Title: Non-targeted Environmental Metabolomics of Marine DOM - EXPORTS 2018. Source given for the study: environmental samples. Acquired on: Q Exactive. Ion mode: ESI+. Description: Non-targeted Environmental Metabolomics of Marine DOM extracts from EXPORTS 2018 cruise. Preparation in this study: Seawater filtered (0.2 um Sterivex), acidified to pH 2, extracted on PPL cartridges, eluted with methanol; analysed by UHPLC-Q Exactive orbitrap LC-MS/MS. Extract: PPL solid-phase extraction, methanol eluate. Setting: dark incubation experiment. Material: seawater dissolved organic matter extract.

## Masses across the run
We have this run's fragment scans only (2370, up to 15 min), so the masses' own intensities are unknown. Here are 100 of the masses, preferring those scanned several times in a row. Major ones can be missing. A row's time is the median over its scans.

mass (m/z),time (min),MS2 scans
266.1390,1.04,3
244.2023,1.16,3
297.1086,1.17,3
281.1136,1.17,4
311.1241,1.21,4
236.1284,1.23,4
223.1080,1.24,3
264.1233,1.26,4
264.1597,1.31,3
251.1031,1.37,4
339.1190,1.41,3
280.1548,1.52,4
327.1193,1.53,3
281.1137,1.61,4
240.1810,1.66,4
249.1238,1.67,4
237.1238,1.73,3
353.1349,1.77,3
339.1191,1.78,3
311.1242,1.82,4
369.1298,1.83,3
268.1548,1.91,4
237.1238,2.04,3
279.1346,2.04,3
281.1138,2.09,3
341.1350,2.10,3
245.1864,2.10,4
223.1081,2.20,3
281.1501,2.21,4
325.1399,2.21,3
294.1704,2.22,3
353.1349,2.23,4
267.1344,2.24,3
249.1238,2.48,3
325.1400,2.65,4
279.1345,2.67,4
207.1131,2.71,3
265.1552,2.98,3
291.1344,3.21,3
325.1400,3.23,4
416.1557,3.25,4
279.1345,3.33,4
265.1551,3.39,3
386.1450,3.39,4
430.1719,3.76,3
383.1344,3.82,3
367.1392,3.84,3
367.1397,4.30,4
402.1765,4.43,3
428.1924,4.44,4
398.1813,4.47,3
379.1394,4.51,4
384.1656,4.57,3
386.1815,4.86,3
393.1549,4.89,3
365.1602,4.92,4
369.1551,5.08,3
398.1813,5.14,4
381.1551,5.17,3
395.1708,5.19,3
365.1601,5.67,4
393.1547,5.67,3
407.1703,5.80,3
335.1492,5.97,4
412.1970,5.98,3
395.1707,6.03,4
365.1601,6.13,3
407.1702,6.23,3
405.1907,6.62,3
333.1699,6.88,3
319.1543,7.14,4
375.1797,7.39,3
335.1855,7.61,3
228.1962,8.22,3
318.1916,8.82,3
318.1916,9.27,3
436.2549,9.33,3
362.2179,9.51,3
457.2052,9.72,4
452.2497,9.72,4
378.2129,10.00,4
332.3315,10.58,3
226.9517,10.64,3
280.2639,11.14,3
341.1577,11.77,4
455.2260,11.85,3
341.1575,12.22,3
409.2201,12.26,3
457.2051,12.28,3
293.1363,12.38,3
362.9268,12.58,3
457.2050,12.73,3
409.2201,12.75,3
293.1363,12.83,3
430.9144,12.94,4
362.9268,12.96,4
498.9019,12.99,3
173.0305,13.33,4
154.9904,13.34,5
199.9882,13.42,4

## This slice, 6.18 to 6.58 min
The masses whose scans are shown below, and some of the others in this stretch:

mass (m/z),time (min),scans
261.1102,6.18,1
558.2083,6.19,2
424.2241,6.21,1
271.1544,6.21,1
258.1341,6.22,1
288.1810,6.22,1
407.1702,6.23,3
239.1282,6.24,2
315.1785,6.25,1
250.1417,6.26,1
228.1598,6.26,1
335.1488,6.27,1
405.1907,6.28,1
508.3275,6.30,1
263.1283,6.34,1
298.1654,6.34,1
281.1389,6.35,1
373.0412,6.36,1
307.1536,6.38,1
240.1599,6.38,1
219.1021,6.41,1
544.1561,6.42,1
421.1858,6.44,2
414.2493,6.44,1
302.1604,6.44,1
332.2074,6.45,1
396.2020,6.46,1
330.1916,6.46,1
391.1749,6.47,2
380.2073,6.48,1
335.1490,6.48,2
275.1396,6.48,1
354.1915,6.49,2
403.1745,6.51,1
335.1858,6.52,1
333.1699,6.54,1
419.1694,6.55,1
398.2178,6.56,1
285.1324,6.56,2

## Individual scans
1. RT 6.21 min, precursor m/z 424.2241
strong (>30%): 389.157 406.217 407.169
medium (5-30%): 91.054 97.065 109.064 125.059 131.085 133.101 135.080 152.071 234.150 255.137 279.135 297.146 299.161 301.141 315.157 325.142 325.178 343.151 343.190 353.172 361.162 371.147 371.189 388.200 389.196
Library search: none. Formula: undetermined. Small ions: 152.071 C8H10NO2+, 97.065 C6H9O+, 91.054 C7H7+.

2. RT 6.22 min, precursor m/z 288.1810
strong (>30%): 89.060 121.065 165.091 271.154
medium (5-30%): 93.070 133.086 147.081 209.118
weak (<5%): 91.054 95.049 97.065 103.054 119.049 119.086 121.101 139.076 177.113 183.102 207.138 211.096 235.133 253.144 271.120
[M+NH4]+ of C14H22O5, probably 2-[2-[2-(2-phenoxyethoxy)ethoxy]ethoxy]ethanol, OCCOCCOCCOCCOc1ccccc1. (p = 0.74).
Assigned peaks:
  m/z 271.154 C14H23O5+ loss of NH3
  m/z 253.144 C14H21O4+ loss of H2O + NH3
  m/z 209.118 C12H17O3+ (piece *CCOCCOCCOc1ccccc1)
  m/z 177.113 C8H17O4+ (piece *CCOCCOCCOCCO)
  m/z 147.081 C10H11O+
  m/z 133.086 C6H13O3+ (piece *CCOCCOCCO)
  m/z 121.065 C8H9O+ (piece *CCOc1ccccc1)
  m/z 95.049 C6H7O+ (piece *Oc1ccccc1)
  m/z 93.070 C7H9+
  m/z 91.054 C7H7+
  m/z 89.060 C4H9O2+ (piece *CCOCCO)
Ranked candidates for C14H22O5 [M+NH4]+:
  2-[2-[2-(2-phenoxyethoxy)ethoxy]ethoxy]ethanol, OCCOCCOCCOCCOc1ccccc1: 0.74
  none of these: 0.26

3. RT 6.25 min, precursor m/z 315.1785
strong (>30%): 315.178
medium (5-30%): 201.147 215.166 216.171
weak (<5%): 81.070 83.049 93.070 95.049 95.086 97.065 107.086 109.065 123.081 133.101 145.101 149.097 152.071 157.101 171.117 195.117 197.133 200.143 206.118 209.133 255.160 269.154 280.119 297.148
The ion is C14H28NaO6+. Another ion of the same compound would help confirm this.

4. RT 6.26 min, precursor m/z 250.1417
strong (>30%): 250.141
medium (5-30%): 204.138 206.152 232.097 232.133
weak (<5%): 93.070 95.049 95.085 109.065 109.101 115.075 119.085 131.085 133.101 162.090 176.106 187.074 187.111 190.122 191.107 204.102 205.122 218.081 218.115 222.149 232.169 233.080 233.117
The ion is C12H21NNaO3+. Another ion of the same compound would help confirm this.

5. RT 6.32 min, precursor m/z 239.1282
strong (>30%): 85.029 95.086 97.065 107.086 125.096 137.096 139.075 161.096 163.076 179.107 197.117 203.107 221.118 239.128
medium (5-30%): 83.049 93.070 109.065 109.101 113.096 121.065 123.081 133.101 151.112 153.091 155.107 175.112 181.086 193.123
Likely formula C13H18O4 ([M+H]+, ion C13H19O4+). (p = 0.96).
Assigned peaks:
  m/z 239.128 precursor
  m/z 221.118 C13H17O3+ loss of H2O
  m/z 203.107 C13H15O2+ loss of 2 H2O
  m/z 197.117 C11H17O3+ loss of C2H2O
  m/z 193.123 C12H17O2+ loss of CH2O2
  m/z 181.086 C10H13O3+ loss of C3H6O
  m/z 179.107 C11H15O2+ loss of C2H4O2
  m/z 175.112 C12H15O+ loss of CH2O2 + H2O
  m/z 163.076 C10H11O2+ loss of C3H8O2
  m/z 161.096 C11H13O+ loss of C2H6O3
  m/z 155.107 C9H15O2+ loss of C4H4O2
  m/z 153.091 C9H13O2+ loss of C4H6O2
  m/z 151.112 C10H15O+ loss of C3H4O3
  m/z 139.075 C8H11O2+
  m/z 137.096 C9H13O+
  m/z 133.101 C10H13+
  m/z 125.096 C8H13O+
  m/z 121.065 C8H9O+
  m/z 113.096 C7H13O+
  m/z 109.101 C8H13+
  m/z 109.065 C7H9O+
  m/z 107.086 C8H11+
  m/z 97.065 C6H9O+
  m/z 95.086 C7H11+
  m/z 93.070 C7H9+
  m/z 85.029 C4H5O2+
  m/z 83.049 C5H7O+

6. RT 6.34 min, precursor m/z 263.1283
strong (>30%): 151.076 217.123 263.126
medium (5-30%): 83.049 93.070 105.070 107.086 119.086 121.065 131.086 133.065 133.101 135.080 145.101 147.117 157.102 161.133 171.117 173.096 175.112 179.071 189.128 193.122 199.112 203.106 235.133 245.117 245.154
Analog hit: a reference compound | CC(C(=O)O)=C1CCC2(C)CCC(=O)C(C)C2C1=O | [M+H]+ | delta -2.0157 | -H2. (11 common, 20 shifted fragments) Ion C15H19O4+, neutral C15H18O4. The scaffold is a hypothesis.
Assigned peaks:
  m/z 263.126 precursor
  m/z 245.117 C15H17O3+ loss of H2O
  m/z 235.133 C14H19O3+ loss of CO
  m/z 217.123 C14H17O2+ loss of CH2O2
  m/z 203.106 C13H15O2+ loss of C2H4O2
  m/z 199.112 C14H15O+ loss of CH2O2 + H2O
  m/z 189.128 C13H17O+ loss of C2H2O3
  m/z 175.112 C12H15O+ loss of C3H4O3
  m/z 173.096 C12H13O+ loss of C3H6O3
  m/z 171.117 C13H15+ loss of C2H4O4
  m/z 161.133 C12H17+
  m/z 157.102 C12H13+
  m/z 151.076 C9H11O2+
  m/z 147.117 C11H15+
  m/z 145.101 C11H13+
  m/z 135.080 C9H11O+
  m/z 133.101 C10H13+
  m/z 133.065 C9H9O+
  m/z 131.086 C10H11+
  m/z 121.065 C8H9O+
  m/z 119.086 C9H11+
  m/z 107.086 C8H11+
  m/z 105.070 C8H9+
  m/z 93.070 C7H9+
  m/z 83.049 C5H7O+

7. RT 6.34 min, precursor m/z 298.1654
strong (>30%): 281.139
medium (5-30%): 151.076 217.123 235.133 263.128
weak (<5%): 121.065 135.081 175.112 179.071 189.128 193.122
Likely formula C15H20O5 ([M+NH4]+, ion C15H24NO5+). (p = 1.00).
Assigned peaks:
  m/z 281.139 C15H21O5+ loss of NH3
  m/z 263.128 C15H19O4+ loss of H2O + NH3
  m/z 235.133 C14H19O3+ loss of CH5NO2
  m/z 217.123 C14H17O2+
  m/z 189.128 C13H17O+
  m/z 151.076 C9H11O2+
  m/z 135.081 C9H11O+

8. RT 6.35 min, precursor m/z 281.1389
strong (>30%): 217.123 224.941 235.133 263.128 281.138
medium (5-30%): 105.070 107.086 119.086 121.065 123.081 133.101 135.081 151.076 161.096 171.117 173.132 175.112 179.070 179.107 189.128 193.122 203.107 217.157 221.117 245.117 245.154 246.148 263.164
Elutes with scan 7, and together they fit one molecule, C15H20O5, as [M+NH4]+ there and [M+H]+ here. That would make the ion C15H21O5+.
Assigned peaks:
  m/z 281.138 precursor
  m/z 263.128 C15H19O4+ loss of H2O
  m/z 245.117 C15H17O3+ loss of 2 H2O
  m/z 235.133 C14H19O3+ loss of CH2O2
  m/z 221.117 C13H17O3+ loss of C2H4O2
  m/z 217.123 C14H17O2+ loss of CH2O2 + H2O
  m/z 203.107 C13H15O2+ loss of C2H6O3
  m/z 193.122 C12H17O2+ loss of C3H4O3
  m/z 189.128 C13H17O+ loss of C2H4O4
  m/z 179.107 C11H15O2+
  m/z 179.070 C10H11O3+
  m/z 175.112 C12H15O+
  m/z 173.132 C13H17+
  m/z 171.117 C13H15+
  m/z 161.096 C11H13O+
  m/z 151.076 C9H11O2+
  m/z 135.081 C9H11O+
  m/z 133.101 C10H13+
  m/z 121.065 C8H9O+
  m/z 119.086 C9H11+
  m/z 107.086 C8H11+
  m/z 105.070 C8H9+

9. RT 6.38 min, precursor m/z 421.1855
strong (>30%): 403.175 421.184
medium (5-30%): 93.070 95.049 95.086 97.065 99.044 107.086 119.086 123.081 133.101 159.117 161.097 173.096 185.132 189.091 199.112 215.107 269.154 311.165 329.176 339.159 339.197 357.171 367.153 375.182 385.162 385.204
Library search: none. Formula: undetermined. Neutral losses: H2O to 403.175, 3 H2O to 367.153, CH2O2 + H2O to 357.171. Small ions: 159.117 C12H15+, 133.101 C10H13+, 119.086 C9H11+, 107.086 C8H11+, 99.044 C5H7O2+, 97.065 C6H9O+, 95.086 C7H11+, 95.049 C6H7O+, 93.070 C7H9+.

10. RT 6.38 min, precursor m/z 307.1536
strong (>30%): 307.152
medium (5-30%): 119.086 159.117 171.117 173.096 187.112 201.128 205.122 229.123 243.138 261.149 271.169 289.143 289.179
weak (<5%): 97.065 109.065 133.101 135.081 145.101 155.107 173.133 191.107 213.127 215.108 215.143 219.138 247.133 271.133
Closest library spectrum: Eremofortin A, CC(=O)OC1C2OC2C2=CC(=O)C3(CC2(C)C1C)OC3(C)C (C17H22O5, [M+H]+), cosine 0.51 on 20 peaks; too weak to name it. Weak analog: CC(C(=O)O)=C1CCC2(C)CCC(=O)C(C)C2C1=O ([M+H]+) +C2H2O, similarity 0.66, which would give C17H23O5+. Formula candidates: C17H23O5+, score 0.87. Top candidate: [M+H]+ of C17H22O5. Under C17H23O5+: assigned product ions: 289.143 C17H21O4+, 271.133 C17H19O3+, 261.149 C16H21O3+, 247.133 C15H19O3+, 243.138 C16H19O2+, 229.123 C15H17O2+, 219.138 C14H19O2+, 215.143 C15H19O+, 215.108 C14H15O2+, 213.127 C15H17O+, 205.122 C13H17O2+, 201.128 C14H17O+, 191.107 C12H15O2+, 187.112 C13H15O+, 173.133 C13H17+, 173.096 C12H13O+, 171.117 C13H15+, 159.117 C12H15+, 155.107 C9H15O2+, 145.101 C11H13+, 135.081 C9H11O+, 133.101 C10H13+, 119.086 C9H11+, 109.065 C7H9O+, 97.065 C6H9O+. Neutral losses: H2O to 289.143, CH2O2 to 261.149, C2H4O2 to 247.133, CH2O2 + H2O to 243.138.

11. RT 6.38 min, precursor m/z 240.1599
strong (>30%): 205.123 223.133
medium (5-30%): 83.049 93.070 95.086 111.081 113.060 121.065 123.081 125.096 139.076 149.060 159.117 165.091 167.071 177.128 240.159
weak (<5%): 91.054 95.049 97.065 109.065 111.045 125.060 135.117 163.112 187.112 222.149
The ion is C13H22NO3+. (p = 1.00).
Assigned peaks:
  m/z 240.159 precursor
  m/z 223.133 C13H19O3+ loss of NH3
  m/z 205.123 C13H17O2+ loss of H2O + NH3
  m/z 177.128 C12H17O+ loss of CH5NO2
  m/z 167.071 C9H11O3+ loss of C4H11N
  m/z 165.091 C10H13O2+ loss of C3H9NO
  m/z 163.112 C11H15O+ loss of C2H7NO2
  m/z 159.117 C12H15+
  m/z 139.076 C8H11O2+
  m/z 125.096 C8H13O+
  m/z 121.065 C8H9O+
  m/z 113.060 C6H9O2+
  m/z 111.081 C7H11O+
  m/z 95.086 C7H11+
  m/z 93.070 C7H9+
  m/z 83.049 C5H7O+

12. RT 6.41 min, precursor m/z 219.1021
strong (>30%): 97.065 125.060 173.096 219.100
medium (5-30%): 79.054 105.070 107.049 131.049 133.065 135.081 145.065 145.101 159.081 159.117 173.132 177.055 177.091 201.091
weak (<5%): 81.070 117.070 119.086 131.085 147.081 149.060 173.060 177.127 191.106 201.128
The ion is C13H15O3+. (p = 1.00).
Assigned peaks:
  m/z 219.100 precursor
  m/z 201.091 C13H13O2+ loss of H2O
  m/z 177.091 C11H13O2+ loss of C2H2O
  m/z 177.055 C10H9O3+ loss of C3H6
  m/z 173.096 C12H13O+ loss of CH2O2
  m/z 173.060 C11H9O2+ loss of C2H6O
  m/z 159.081 C11H11O+ loss of C2H4O2
  m/z 149.060 C9H9O2+ loss of C4H6O
  m/z 147.081 C10H11O+ loss of C3H4O2
  m/z 145.101 C11H13+ loss of C2H2O3
  m/z 145.065 C10H9O+ loss of C3H6O2
  m/z 135.081 C9H11O+ loss of C4H4O2
  m/z 133.065 C9H9O+ loss of C4H6O2
  m/z 131.049 C9H7O+ loss of C4H8O2
  m/z 125.060 C7H9O2+ loss of C6H6O
  m/z 119.086 C9H11+
  m/z 117.070 C9H9+
  m/z 107.049 C7H7O+
  m/z 105.070 C8H9+
  m/z 97.065 C6H9O+
  m/z 81.070 C6H9+
  m/z 79.054 C6H7+

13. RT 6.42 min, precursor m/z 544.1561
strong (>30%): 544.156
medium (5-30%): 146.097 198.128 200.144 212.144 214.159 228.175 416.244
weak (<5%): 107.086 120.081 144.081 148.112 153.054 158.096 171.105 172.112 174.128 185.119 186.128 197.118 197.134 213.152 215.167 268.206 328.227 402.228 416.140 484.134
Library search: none. Formula: undetermined. Neutral losses: C2H4O2 to 484.134. Small ions: 174.128 C12H16N+, 172.112 C12H14N+, 153.054 C8H9O3+, 148.112 C10H14N+, 146.097 C10H12N+, 144.081 C10H10N+, 120.081 C8H10N+, 107.086 C8H11+.

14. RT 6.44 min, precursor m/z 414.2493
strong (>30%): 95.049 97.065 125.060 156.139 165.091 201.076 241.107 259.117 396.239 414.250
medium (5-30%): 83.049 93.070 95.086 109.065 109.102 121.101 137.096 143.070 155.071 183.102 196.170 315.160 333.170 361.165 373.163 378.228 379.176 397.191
The ion is C21H36NO7+. (p = 1.00).
Assigned peaks:
  m/z 414.250 precursor
  m/z 396.239 C21H34NO6+ loss of H2O
  m/z 378.228 C21H32NO5+ loss of 2 H2O
  m/z 333.170 C19H25O5+
  m/z 315.160 C19H23O4+
  m/z 259.117 C12H19O6+
  m/z 241.107 C12H17O5+
  m/z 201.076 C9H13O5+
  m/z 196.170 C12H22NO+
  m/z 183.102 C10H15O3+
  m/z 165.091 C10H13O2+
  m/z 156.139 C9H18NO+
  m/z 155.071 C8H11O3+
  m/z 143.070 C7H11O3+
  m/z 137.096 C9H13O+
  m/z 125.060 C7H9O2+
  m/z 121.101 C9H13+
  m/z 109.102 C8H13+
  m/z 109.065 C7H9O+
  m/z 97.065 C6H9O+
  m/z 95.086 C7H11+
  m/z 95.049 C6H7O+
  m/z 93.070 C7H9+
  m/z 83.049 C5H7O+

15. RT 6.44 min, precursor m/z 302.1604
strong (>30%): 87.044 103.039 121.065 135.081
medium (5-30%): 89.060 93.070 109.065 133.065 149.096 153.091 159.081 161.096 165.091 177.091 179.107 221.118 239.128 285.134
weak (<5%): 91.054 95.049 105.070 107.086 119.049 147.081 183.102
Likely formula C14H20O6 ([M+NH4]+, ion C14H24NO6+). (p = 0.96).
Assigned peaks:
  m/z 285.134 C14H21O6+ loss of NH3
  m/z 239.128 C13H19O4+ loss of CH5NO2
  m/z 221.118 C13H17O3+
  m/z 183.102 C10H15O3+
  m/z 179.107 C11H15O2+
  m/z 177.091 C11H13O2+
  m/z 165.091 C10H13O2+
  m/z 161.096 C11H13O+
  m/z 159.081 C11H11O+
  m/z 153.091 C9H13O2+
  m/z 149.096 C10H13O+
  m/z 135.081 C9H11O+
  m/z 133.065 C9H9O+
  m/z 121.065 C8H9O+
  m/z 109.065 C7H9O+
  m/z 105.070 C8H9+
  m/z 103.039 C4H7O3+
  m/z 93.070 C7H9+
  m/z 89.060 C4H9O2+
  m/z 87.044 C4H7O2+

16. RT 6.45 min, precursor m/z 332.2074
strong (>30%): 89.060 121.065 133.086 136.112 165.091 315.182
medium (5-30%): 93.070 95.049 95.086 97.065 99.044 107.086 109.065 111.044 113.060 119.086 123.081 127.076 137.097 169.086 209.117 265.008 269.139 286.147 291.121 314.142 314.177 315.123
The ion is C16H30NO6+. (p = 1.00).
Assigned peaks:
  m/z 269.139 C14H21O5+
  m/z 169.086 C9H13O3+
  m/z 165.091 C10H13O2+
  m/z 137.097 C9H13O+
  m/z 133.086 C6H13O3+
  m/z 127.076 C7H11O2+
  m/z 121.065 C8H9O+
  m/z 119.086 C9H11+
  m/z 113.060 C6H9O2+
  m/z 111.044 C6H7O2+
  m/z 109.065 C7H9O+
  m/z 107.086 C8H11+
  m/z 99.044 C5H7O2+
  m/z 97.065 C6H9O+
  m/z 95.086 C7H11+
  m/z 95.049 C6H7O+
  m/z 93.070 C7H9+
  m/z 89.060 C4H9O2+

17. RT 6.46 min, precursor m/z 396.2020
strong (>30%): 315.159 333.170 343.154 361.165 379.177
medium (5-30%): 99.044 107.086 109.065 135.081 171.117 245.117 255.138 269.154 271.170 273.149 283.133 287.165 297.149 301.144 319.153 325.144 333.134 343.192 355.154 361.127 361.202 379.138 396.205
Likely formula C20H26O7 ([M+NH4]+, ion C20H30NO7+). (p = 0.96).
Assigned peaks:
  m/z 396.205 precursor
  m/z 379.177 C20H27O7+ loss of NH3
  m/z 361.165 C20H25O6+ loss of H2O + NH3
  m/z 343.154 C20H23O5+ loss of 2 H2O + NH3
  m/z 333.170 C19H25O5+ loss of CH5NO2
  m/z 333.134 C18H21O6+
  m/z 325.144 C20H21O4+
  m/z 315.159 C19H23O4+
  m/z 301.144 C18H21O4+
  m/z 297.149 C19H21O3+
  m/z 287.165 C18H23O3+
  m/z 283.133 C18H19O3+
  m/z 273.149 C17H21O3+
  m/z 271.170 C18H23O2+
  m/z 269.154 C18H21O2+
  m/z 255.138 C17H19O2+
  m/z 245.117 C15H17O3+
  m/z 171.117 C13H15+
  m/z 135.081 C9H11O+
  m/z 109.065 C7H9O+
  m/z 107.086 C8H11+
  m/z 99.044 C5H7O2+

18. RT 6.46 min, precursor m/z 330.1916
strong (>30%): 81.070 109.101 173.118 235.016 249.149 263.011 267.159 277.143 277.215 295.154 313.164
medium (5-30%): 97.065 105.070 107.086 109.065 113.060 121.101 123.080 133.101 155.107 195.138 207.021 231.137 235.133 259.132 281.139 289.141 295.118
Likely formula C16H24O6 ([M+NH4]+, ion C16H28NO6+). (p = 0.98).
Assigned peaks:
  m/z 313.164 C16H25O6+ loss of NH3
  m/z 295.154 C16H23O5+ loss of H2O + NH3
  m/z 281.139 C15H21O5+
  m/z 277.143 C16H21O4+ loss of 2 H2O + NH3
  m/z 267.159 C15H23O4+ loss of CH5NO2
  m/z 259.132 C16H19O3+
  m/z 249.149 C15H21O3+
  m/z 235.133 C14H19O3+
  m/z 231.137 C15H19O2+
  m/z 195.138 C12H19O2+
  m/z 173.118 C9H17O3+
  m/z 155.107 C9H15O2+
  m/z 133.101 C10H13+
  m/z 121.101 C9H13+
  m/z 113.060 C6H9O2+
  m/z 109.101 C8H13+
  m/z 109.065 C7H9O+
  m/z 107.086 C8H11+
  m/z 105.070 C8H9+
  m/z 97.065 C6H9O+
  m/z 81.070 C6H9+
Ranked candidates for C16H24O6 [M+NH4]+:
  COCC1C(=O)OC2OC3(C)CCC4C(C)CCC1C24OO3: 0.06
  CC1CCC2C(C)(COC=O)OC3OC4(C)CCC1C32OO4: 0.04
  CC1CCC2C(C)C(C(=O)O)OC3OC4(C)CCC1C32OO4: 0.04
  none of these: 0.86

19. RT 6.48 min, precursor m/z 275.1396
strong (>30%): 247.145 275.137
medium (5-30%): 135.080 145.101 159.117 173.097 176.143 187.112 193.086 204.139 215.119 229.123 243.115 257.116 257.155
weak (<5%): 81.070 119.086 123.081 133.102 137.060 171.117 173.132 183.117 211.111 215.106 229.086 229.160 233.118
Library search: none. Formula candidates: C15H19N2O3+, score 0.48. Neutral losses: CO to 247.145. Small ions: 159.117 C12H15+, 145.101 C11H13+, 135.080 C9H11O+.

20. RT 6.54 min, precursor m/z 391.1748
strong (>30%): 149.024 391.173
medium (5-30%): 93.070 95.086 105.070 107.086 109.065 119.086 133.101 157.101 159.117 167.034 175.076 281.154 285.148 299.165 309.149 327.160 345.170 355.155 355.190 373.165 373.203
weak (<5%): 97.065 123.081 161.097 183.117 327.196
Likely formula C21H26O7 ([M+H]+, ion C21H27O7+). (p = 0.80).
Assigned peaks:
  m/z 391.173 precursor
  m/z 373.165 C21H25O6+ loss of H2O
  m/z 355.155 C21H23O5+ loss of 2 H2O
  m/z 345.170 C20H25O5+ loss of CH2O2
  m/z 327.160 C20H23O4+ loss of CH2O2 + H2O
  m/z 309.149 C20H21O3+
  m/z 299.165 C19H23O3+ loss of C2H4O4
  m/z 285.148 C18H21O3+
  m/z 281.154 C19H21O2+
  m/z 183.117 C14H15+
  m/z 175.076 C11H11O2+
  m/z 167.034 C8H7O4+
  m/z 161.097 C11H13O+
  m/z 159.117 C12H15+
  m/z 157.101 C12H13+
  m/z 149.024 C8H5O3+
  m/z 133.101 C10H13+
  m/z 119.086 C9H11+
  m/z 109.065 C7H9O+
  m/z 107.086 C8H11+
  m/z 105.070 C8H9+
  m/z 97.065 C6H9O+
  m/z 95.086 C7H11+
  m/z 93.070 C7H9+

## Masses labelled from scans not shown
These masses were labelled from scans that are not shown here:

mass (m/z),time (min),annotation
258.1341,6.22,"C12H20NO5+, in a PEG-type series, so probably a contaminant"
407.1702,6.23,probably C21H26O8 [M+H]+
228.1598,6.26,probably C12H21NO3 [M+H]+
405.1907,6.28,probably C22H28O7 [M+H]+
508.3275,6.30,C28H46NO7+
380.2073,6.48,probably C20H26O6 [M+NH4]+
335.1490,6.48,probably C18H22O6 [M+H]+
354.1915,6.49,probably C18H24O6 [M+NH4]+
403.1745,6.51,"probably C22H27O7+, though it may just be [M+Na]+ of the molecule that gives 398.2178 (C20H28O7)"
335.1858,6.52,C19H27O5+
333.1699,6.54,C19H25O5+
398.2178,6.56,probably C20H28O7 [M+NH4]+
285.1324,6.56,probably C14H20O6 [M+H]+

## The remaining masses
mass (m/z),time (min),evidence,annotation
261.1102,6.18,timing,probably [M+Na]+ of the molecule that gives 239.1282 (C13H18O4)
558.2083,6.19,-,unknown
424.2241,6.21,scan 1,unknown
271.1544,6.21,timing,"probably [M+H]+ of the molecule that gives 288.1810 (C14H22O5), usually a lab contaminant"
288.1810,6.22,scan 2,"likely 2-[2-[2-(2-phenoxyethoxy)ethoxy]ethoxy]ethanol, C14H22O5 [M+NH4]+, usually a lab contaminant"
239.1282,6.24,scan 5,probably C13H18O4 [M+H]+
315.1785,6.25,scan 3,probably C14H28NaO6+
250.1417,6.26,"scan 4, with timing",probably [M+Na]+ of the molecule that gives 228.1598 (C12H21NO3)
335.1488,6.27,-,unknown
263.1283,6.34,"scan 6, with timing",probably [M+H-H2O]+ of the molecule that gives 281.1389 (C15H20O5)
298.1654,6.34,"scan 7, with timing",probably [M+NH4]+ of the molecule that gives 281.1389 (C15H20O5)
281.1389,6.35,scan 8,probably C15H20O5 [M+H]+
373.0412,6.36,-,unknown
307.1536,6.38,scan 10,unknown
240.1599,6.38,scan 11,C13H22NO3+
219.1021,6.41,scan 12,C13H15O3+
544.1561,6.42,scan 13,unknown
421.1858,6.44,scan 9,unknown
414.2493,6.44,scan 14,C21H36NO7+
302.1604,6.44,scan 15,"probably C14H20O6 [M+NH4]+, in a PEG-type series, so probably a contaminant"
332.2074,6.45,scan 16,C16H30NO6+
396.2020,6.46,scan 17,probably C20H26O7 [M+NH4]+
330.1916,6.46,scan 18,probably C16H24O6 [M+NH4]+
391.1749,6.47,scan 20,probably C21H26O7 [M+H]+
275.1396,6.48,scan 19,unknown
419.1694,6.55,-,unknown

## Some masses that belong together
- At 6.22 min, 2 masses probably come from one molecule, likely 2-[2-[2-(2-phenoxyethoxy)ethoxy]ethoxy]ethanol (C14H22O5), usually a lab contaminant: 288.1810 [M+NH4]+ and 271.1544 [M+H]+.
- At 6.24 min, 2 masses probably come from one molecule, C13H18O4: 239.1282 [M+H]+ and 261.1102 [M+Na]+.
- At 6.26 min, 2 masses probably come from one molecule, C12H21NO3: 228.1598 [M+H]+ and 250.1417 [M+Na]+.
- At 6.35 min, 3 masses probably come from one molecule, C15H20O5: 281.1389 [M+H]+, 298.1654 [M+NH4]+ and 263.1283 [M+H-H2O]+.